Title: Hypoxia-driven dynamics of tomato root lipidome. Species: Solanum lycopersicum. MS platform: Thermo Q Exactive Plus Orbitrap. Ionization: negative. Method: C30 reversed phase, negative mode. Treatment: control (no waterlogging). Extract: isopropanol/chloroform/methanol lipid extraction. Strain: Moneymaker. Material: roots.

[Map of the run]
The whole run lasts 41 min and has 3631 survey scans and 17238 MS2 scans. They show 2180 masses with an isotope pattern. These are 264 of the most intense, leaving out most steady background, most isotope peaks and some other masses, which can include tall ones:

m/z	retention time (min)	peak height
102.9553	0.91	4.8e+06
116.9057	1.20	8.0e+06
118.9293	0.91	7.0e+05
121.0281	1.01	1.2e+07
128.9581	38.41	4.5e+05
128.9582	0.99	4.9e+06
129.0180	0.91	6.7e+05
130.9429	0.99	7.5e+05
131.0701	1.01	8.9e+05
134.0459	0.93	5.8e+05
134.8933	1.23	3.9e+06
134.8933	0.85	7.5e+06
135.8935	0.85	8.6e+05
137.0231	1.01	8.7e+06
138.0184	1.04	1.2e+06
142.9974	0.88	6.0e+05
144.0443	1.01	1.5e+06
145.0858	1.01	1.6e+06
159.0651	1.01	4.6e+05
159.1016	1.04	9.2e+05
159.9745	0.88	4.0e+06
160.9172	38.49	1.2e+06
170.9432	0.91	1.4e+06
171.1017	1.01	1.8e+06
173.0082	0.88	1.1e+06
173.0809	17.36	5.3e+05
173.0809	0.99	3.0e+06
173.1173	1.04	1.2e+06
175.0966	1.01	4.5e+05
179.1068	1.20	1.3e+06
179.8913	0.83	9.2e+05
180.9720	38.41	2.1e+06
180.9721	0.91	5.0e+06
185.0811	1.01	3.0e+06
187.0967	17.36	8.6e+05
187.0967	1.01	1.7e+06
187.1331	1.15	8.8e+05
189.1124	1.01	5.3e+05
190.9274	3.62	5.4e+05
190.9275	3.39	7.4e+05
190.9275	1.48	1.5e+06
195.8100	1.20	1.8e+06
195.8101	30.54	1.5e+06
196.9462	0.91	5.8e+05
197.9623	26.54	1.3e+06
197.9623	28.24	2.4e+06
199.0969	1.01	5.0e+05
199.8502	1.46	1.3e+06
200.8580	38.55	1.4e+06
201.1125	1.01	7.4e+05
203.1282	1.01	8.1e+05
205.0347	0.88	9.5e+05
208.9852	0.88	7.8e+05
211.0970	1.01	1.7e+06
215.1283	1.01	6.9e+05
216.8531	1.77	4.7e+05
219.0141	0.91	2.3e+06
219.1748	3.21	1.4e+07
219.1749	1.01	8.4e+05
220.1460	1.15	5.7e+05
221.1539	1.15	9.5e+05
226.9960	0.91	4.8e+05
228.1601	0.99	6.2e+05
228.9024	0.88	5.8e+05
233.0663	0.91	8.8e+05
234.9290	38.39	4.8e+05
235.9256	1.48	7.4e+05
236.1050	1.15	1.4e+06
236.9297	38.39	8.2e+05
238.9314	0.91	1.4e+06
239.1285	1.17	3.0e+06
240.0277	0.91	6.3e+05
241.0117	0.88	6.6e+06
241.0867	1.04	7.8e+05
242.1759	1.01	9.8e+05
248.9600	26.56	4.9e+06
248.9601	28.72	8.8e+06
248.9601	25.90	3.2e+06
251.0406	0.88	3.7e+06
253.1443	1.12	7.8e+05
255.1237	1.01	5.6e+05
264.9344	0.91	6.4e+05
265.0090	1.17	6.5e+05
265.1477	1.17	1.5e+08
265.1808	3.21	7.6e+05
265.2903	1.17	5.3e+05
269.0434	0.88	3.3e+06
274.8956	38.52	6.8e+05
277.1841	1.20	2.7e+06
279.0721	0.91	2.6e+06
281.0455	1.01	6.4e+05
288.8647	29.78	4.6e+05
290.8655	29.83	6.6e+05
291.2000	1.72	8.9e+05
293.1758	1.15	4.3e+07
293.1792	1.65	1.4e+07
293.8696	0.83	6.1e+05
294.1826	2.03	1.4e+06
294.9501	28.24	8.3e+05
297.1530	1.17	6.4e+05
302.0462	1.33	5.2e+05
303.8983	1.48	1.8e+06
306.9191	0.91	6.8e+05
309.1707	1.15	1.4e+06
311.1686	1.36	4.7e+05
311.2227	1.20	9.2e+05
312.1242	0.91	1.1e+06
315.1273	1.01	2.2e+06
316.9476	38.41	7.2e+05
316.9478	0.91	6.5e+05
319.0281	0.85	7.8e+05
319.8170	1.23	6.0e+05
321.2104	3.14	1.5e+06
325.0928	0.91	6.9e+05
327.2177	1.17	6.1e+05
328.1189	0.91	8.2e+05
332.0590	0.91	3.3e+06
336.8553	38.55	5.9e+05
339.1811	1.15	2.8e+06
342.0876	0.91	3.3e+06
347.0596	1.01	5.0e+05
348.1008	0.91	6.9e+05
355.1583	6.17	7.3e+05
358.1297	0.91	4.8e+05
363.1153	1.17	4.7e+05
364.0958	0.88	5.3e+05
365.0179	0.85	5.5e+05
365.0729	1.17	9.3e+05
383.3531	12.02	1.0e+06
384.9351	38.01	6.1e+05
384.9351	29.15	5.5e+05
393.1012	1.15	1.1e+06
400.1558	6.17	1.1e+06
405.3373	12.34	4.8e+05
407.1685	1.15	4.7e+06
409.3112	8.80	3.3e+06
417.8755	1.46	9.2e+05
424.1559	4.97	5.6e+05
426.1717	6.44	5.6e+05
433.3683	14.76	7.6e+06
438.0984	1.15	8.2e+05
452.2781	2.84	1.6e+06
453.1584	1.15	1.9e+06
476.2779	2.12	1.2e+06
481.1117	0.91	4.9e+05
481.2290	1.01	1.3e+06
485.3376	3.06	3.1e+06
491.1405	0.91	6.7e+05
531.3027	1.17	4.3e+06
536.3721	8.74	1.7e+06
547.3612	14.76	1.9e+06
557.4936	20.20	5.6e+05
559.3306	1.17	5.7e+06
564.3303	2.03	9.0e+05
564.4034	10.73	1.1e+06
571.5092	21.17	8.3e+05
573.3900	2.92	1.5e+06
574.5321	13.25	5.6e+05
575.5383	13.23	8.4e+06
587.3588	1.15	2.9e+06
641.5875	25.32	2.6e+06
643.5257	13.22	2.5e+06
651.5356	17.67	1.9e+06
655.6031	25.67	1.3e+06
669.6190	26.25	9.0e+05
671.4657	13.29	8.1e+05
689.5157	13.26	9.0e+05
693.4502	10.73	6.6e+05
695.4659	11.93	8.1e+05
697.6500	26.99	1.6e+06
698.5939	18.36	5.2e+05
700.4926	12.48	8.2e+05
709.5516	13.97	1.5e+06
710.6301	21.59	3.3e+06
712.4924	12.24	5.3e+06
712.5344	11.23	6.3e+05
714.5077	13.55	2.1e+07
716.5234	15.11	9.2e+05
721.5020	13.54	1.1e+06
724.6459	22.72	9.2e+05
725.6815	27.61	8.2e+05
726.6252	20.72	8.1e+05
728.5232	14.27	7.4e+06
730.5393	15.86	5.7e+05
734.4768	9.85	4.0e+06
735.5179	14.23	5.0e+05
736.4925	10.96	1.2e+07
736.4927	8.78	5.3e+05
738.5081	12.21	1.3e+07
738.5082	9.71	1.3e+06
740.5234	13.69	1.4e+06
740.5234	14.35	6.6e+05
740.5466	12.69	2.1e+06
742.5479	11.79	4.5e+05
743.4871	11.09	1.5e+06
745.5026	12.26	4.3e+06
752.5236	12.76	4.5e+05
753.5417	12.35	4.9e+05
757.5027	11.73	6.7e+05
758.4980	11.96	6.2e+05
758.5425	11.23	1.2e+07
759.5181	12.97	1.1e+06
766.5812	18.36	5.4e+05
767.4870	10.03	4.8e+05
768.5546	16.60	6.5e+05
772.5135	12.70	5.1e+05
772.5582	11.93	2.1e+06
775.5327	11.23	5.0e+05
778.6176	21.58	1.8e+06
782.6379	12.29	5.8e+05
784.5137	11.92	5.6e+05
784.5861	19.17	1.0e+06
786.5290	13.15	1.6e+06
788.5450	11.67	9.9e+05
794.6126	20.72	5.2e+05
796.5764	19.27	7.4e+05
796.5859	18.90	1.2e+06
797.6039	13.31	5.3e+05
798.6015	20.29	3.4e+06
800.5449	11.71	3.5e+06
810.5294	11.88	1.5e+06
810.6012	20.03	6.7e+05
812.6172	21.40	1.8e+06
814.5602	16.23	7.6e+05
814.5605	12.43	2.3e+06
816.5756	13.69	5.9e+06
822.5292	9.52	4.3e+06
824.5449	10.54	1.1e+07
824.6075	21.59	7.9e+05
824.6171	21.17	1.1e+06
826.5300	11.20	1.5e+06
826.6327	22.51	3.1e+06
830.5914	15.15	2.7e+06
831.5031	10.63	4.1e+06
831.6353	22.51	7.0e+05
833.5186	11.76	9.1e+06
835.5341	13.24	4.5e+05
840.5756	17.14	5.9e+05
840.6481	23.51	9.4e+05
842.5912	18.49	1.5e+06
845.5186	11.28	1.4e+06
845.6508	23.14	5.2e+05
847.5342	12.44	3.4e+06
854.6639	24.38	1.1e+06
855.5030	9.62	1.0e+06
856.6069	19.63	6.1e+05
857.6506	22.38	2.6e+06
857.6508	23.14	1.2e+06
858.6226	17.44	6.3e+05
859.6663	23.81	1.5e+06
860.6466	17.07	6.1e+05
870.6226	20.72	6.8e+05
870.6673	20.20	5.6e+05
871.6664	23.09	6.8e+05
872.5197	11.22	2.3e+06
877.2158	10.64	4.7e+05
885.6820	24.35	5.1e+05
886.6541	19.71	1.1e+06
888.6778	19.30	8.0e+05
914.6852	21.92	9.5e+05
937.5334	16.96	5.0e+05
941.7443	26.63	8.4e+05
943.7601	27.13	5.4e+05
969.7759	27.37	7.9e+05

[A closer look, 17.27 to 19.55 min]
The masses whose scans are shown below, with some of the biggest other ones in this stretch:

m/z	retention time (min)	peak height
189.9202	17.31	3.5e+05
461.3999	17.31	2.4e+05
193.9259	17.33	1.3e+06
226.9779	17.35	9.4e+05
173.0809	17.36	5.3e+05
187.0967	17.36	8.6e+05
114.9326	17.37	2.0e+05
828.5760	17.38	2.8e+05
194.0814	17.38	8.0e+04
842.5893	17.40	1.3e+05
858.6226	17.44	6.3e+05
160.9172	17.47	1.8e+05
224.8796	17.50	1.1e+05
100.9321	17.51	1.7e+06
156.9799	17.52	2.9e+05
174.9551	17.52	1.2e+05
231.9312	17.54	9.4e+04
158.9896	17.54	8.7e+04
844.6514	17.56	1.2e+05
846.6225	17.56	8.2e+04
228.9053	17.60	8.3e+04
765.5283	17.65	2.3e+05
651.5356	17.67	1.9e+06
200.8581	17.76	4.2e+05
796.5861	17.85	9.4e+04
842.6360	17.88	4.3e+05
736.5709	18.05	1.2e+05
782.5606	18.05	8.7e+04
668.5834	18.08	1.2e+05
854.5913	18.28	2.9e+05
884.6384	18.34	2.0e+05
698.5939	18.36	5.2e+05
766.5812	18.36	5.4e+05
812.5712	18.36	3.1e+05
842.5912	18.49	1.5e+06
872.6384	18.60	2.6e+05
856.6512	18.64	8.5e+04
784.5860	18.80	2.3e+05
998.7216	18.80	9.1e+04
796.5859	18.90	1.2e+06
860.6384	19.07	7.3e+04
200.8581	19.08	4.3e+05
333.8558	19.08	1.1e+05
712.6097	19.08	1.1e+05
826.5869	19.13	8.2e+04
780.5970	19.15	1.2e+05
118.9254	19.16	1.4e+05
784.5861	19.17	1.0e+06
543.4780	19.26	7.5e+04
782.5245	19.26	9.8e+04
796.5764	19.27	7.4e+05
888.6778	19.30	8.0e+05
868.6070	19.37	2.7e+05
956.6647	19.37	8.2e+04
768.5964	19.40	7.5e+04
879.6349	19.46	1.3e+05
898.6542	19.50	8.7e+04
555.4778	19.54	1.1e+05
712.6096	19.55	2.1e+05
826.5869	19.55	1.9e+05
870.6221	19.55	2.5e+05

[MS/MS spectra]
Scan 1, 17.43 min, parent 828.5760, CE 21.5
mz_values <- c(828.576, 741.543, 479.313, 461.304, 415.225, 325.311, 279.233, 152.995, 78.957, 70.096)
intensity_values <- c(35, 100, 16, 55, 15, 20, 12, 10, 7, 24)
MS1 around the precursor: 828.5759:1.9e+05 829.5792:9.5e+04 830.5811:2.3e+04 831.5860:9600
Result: phosphatidylserine; PS 18:2_21:0; C45H84NO10P; [M-H]-.
Fragment ions:
- 828.576 C45H83NO10P- (precursor)
- 741.543 C42H78O8P- (C3H5NO2 lost)
- 479.313 C24H48O7P-
- 461.304 C24H46O6P-
- 415.225 C21H36O6P-
- 325.311 C21H41O2-
- 279.233 C18H31O2-
- 152.995 C3H6O5P-

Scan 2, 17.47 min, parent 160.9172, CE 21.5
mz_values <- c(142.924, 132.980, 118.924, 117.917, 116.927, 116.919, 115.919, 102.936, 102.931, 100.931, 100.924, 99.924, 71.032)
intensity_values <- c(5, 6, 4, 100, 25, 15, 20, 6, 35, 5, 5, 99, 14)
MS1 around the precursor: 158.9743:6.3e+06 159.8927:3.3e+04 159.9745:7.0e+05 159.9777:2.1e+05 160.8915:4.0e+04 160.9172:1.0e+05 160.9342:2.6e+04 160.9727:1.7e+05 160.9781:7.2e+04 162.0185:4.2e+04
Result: Reads as inorganic or metal-containing ion. The spectrum may be mixed.

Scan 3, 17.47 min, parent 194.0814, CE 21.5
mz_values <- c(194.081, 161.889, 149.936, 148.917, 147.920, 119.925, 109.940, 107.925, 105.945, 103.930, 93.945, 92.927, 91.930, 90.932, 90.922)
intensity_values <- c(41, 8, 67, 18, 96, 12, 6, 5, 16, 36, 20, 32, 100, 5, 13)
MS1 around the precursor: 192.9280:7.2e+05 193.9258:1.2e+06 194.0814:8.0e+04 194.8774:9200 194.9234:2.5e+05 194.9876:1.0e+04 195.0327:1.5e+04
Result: Reads as inorganic or metal-containing ion. The spectrum may be mixed.

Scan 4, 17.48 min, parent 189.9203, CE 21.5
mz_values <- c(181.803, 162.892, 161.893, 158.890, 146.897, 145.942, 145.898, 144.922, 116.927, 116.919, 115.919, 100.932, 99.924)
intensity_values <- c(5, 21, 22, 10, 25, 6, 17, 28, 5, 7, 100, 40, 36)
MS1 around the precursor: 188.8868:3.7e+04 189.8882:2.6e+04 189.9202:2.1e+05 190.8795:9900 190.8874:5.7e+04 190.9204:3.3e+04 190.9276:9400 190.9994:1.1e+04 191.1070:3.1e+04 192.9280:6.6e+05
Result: Reads as inorganic or metal-containing ion.

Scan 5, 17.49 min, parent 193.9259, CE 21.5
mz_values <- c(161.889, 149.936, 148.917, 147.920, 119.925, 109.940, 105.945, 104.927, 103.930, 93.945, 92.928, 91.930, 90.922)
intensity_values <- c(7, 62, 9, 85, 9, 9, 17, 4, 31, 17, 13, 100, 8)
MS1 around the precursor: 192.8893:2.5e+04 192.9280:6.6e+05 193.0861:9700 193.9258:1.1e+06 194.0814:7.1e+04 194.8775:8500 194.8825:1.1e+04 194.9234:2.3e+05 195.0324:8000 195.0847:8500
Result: Reads as inorganic or metal-containing ion.

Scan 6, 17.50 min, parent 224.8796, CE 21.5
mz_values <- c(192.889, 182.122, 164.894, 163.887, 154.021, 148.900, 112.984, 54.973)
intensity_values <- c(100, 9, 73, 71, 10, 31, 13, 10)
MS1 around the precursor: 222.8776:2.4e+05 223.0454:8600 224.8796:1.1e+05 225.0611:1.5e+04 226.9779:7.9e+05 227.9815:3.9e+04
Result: Reads as inorganic or metal-containing ion.

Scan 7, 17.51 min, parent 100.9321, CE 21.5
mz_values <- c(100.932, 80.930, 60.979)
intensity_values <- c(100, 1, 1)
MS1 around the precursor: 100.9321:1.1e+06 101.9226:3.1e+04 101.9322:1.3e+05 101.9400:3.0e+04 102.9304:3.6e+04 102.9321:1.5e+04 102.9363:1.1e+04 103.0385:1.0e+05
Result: Reads as inorganic or metal-containing ion. A better scan would help confirm this.

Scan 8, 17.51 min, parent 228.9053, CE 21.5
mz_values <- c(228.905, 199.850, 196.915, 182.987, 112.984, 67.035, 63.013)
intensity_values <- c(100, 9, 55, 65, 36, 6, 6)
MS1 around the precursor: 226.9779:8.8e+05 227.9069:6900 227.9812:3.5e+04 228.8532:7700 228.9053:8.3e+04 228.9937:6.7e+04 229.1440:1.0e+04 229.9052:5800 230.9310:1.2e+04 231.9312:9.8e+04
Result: Reads as inorganic or metal-containing ion. The spectrum may be mixed.

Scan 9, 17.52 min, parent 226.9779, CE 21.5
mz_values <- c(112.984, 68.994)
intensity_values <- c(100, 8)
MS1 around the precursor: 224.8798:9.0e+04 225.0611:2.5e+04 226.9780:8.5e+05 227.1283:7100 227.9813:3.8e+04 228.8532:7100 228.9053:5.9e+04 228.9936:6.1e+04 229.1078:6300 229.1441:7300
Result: Reads as inorganic or metal-containing ion. A better scan would help confirm this.

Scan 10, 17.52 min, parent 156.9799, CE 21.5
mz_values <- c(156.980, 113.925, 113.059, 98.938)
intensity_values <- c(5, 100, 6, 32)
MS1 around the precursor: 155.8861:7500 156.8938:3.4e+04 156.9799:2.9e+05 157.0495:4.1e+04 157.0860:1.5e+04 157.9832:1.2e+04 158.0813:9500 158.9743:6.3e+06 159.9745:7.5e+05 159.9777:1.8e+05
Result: Reads as inorganic or metal-containing ion.

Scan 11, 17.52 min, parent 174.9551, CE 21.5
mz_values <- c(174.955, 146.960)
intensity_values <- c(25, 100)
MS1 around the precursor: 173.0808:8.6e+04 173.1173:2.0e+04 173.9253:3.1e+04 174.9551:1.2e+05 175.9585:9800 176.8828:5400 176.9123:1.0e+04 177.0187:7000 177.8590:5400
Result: Reads as inorganic or metal-containing ion. A better scan would help confirm this.

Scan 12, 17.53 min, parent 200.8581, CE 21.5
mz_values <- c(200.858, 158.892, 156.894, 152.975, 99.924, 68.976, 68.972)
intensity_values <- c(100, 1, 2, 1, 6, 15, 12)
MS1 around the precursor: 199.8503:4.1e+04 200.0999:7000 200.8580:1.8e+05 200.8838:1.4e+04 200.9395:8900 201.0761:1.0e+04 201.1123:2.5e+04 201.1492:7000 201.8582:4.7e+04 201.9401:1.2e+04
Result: Reads as inorganic or metal-containing ion.

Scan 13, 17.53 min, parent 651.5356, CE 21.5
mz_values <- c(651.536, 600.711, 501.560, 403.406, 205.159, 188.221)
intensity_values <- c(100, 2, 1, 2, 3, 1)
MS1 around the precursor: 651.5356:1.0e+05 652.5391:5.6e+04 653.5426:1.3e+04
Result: Best ion formula, uncertain: C43H71O4-. A better scan would help confirm this.

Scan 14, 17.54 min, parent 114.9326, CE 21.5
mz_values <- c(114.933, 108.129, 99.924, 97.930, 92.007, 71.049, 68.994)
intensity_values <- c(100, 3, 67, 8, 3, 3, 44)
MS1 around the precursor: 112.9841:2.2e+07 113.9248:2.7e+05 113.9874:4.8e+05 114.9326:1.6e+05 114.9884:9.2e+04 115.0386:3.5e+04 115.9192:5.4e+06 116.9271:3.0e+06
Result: Reads as inorganic or metal-containing ion. A better scan would help confirm this.

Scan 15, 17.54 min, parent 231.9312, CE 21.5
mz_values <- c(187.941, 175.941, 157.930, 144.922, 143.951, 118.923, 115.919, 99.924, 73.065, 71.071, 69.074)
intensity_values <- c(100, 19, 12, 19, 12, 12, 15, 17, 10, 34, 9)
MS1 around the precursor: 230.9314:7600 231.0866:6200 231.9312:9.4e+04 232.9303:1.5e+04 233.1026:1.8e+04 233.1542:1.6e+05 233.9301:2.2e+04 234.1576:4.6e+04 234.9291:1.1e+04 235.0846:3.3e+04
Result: Reads as inorganic or metal-containing ion.

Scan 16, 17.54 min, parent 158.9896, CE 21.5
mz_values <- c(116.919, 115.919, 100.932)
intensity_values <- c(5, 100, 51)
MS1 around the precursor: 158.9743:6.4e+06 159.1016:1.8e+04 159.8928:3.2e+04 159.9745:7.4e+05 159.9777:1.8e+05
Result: Reads as inorganic or metal-containing ion. The spectrum may be mixed.

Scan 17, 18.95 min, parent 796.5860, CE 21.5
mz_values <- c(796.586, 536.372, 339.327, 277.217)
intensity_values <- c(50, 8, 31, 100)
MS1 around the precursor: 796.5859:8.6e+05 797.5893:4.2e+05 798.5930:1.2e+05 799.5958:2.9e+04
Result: phosphatidylethanolamine; PE 18:3_22:0; C45H84NO8P; [M-H]-. Double-bond positions are not determined.
Fragment ions:
- 796.586 C45H83NO8P- (precursor)
- 536.372 C27H55NO7P-
- 339.327 C22H43O2-
- 277.217 C18H29O2-

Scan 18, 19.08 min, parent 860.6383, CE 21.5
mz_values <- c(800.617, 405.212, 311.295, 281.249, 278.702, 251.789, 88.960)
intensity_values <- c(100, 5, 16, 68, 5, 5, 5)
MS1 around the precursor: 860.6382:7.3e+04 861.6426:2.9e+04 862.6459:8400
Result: [M+HCOO]- of PC 18:1_20:0, C46H90NO8P (rule-based lipid annotation).
Fragment ions:
- 800.617 C45H87NO8P- (C2H4O2 lost)
- 311.295 C20H39O2-
- 281.249 C18H33O2-

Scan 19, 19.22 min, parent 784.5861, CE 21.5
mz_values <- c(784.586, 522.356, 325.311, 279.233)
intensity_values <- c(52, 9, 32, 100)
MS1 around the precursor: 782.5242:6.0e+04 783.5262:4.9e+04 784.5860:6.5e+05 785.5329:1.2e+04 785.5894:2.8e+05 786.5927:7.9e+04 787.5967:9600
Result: phosphatidylethanolamine; PE 18:2_21:0; C44H84NO8P; [M-H]-.
Fragment ions:
- 784.586 C44H83NO8P- (precursor)
- 522.356 C26H53NO7P-
- 325.311 C21H41O2-
- 279.233 C18H31O2-

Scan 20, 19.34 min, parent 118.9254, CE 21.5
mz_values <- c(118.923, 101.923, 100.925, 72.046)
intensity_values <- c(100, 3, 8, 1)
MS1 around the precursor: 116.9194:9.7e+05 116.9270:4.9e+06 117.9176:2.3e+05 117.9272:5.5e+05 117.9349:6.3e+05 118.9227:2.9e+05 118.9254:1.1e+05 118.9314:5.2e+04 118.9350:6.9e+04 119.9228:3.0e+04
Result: Reads as inorganic or metal-containing ion. A better scan would help confirm this.

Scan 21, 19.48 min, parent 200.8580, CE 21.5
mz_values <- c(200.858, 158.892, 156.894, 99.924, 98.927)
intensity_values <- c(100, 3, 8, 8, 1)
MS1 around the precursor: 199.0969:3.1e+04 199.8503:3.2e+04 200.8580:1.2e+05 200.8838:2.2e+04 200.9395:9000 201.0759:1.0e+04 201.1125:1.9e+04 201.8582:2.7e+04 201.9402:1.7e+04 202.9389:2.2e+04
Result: Reads as inorganic or metal-containing ion.

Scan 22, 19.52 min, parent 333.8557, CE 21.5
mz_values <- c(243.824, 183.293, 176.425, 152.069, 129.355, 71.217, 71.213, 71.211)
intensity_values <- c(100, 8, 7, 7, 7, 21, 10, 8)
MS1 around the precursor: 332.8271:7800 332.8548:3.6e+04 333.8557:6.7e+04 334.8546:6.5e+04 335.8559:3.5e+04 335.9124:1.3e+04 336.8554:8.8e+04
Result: Reads as inorganic or metal-containing ion. A better scan would help confirm this.

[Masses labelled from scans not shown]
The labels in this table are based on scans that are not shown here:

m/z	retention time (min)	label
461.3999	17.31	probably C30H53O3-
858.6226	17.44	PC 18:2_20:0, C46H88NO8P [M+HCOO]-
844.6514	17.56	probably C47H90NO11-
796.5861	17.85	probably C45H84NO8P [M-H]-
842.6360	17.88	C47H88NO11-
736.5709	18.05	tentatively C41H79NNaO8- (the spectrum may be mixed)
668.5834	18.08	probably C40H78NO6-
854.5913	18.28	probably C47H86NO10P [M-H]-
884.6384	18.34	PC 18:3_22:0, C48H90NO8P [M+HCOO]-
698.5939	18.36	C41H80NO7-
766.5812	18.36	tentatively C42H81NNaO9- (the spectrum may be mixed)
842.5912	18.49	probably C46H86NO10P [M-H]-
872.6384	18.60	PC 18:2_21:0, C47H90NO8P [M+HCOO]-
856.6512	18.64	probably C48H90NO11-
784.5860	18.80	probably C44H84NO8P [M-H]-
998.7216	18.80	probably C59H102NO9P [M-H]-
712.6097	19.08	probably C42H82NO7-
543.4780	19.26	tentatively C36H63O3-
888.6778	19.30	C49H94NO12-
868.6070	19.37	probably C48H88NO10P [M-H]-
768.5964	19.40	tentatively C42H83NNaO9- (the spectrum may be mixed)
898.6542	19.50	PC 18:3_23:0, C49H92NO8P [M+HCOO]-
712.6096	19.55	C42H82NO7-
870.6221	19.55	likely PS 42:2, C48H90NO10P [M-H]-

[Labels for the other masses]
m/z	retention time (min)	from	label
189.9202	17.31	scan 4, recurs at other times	probably an inorganic or metal-containing ion (perhaps background, or a peak's tail)
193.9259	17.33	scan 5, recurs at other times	probably an inorganic or metal-containing ion (perhaps background, or a peak's tail)
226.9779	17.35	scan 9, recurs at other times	probably an inorganic or metal-containing ion (perhaps background, or a peak's tail)
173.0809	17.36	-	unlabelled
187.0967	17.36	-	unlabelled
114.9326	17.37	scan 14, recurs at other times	probably an inorganic or metal-containing ion (perhaps background, or a peak's tail)
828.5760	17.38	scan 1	PS 18:2_21:0, C45H84NO10P [M-H]-
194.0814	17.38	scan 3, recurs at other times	probably an inorganic or metal-containing ion (perhaps background, or a peak's tail)
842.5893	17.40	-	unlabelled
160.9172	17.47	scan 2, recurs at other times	probably an inorganic or metal-containing ion (perhaps background, or a peak's tail)
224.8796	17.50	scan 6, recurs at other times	probably an inorganic or metal-containing ion (perhaps background, or a peak's tail)
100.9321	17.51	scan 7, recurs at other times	probably an inorganic or metal-containing ion (perhaps background, or a peak's tail)
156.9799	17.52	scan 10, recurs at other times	probably an inorganic or metal-containing ion (perhaps background, or a peak's tail)
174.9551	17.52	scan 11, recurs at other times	probably an inorganic or metal-containing ion (perhaps background, or a peak's tail)
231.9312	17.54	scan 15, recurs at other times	probably an inorganic or metal-containing ion (perhaps background, or a peak's tail)
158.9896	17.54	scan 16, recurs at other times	probably an inorganic or metal-containing ion (perhaps background, or a peak's tail)
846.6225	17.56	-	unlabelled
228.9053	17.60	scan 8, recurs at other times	probably an inorganic or metal-containing ion (perhaps background, or a peak's tail)
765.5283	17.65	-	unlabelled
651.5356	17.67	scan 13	tentatively C43H71O4-
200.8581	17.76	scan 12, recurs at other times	probably an inorganic or metal-containing ion (perhaps background, or a peak's tail)
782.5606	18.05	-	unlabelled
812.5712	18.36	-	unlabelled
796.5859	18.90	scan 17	PE 18:3_22:0, C45H84NO8P [M-H]-
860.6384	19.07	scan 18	PC 18:1_20:0, C46H90NO8P [M+HCOO]-
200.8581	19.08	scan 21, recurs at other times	probably an inorganic or metal-containing ion (perhaps background, or a peak's tail)
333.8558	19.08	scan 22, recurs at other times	probably an inorganic or metal-containing ion (perhaps background, or a peak's tail)
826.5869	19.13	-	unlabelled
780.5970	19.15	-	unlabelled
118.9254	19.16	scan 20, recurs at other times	probably an inorganic or metal-containing ion (perhaps background, or a peak's tail)
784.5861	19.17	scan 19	PE 18:2_21:0, C44H84NO8P [M-H]-
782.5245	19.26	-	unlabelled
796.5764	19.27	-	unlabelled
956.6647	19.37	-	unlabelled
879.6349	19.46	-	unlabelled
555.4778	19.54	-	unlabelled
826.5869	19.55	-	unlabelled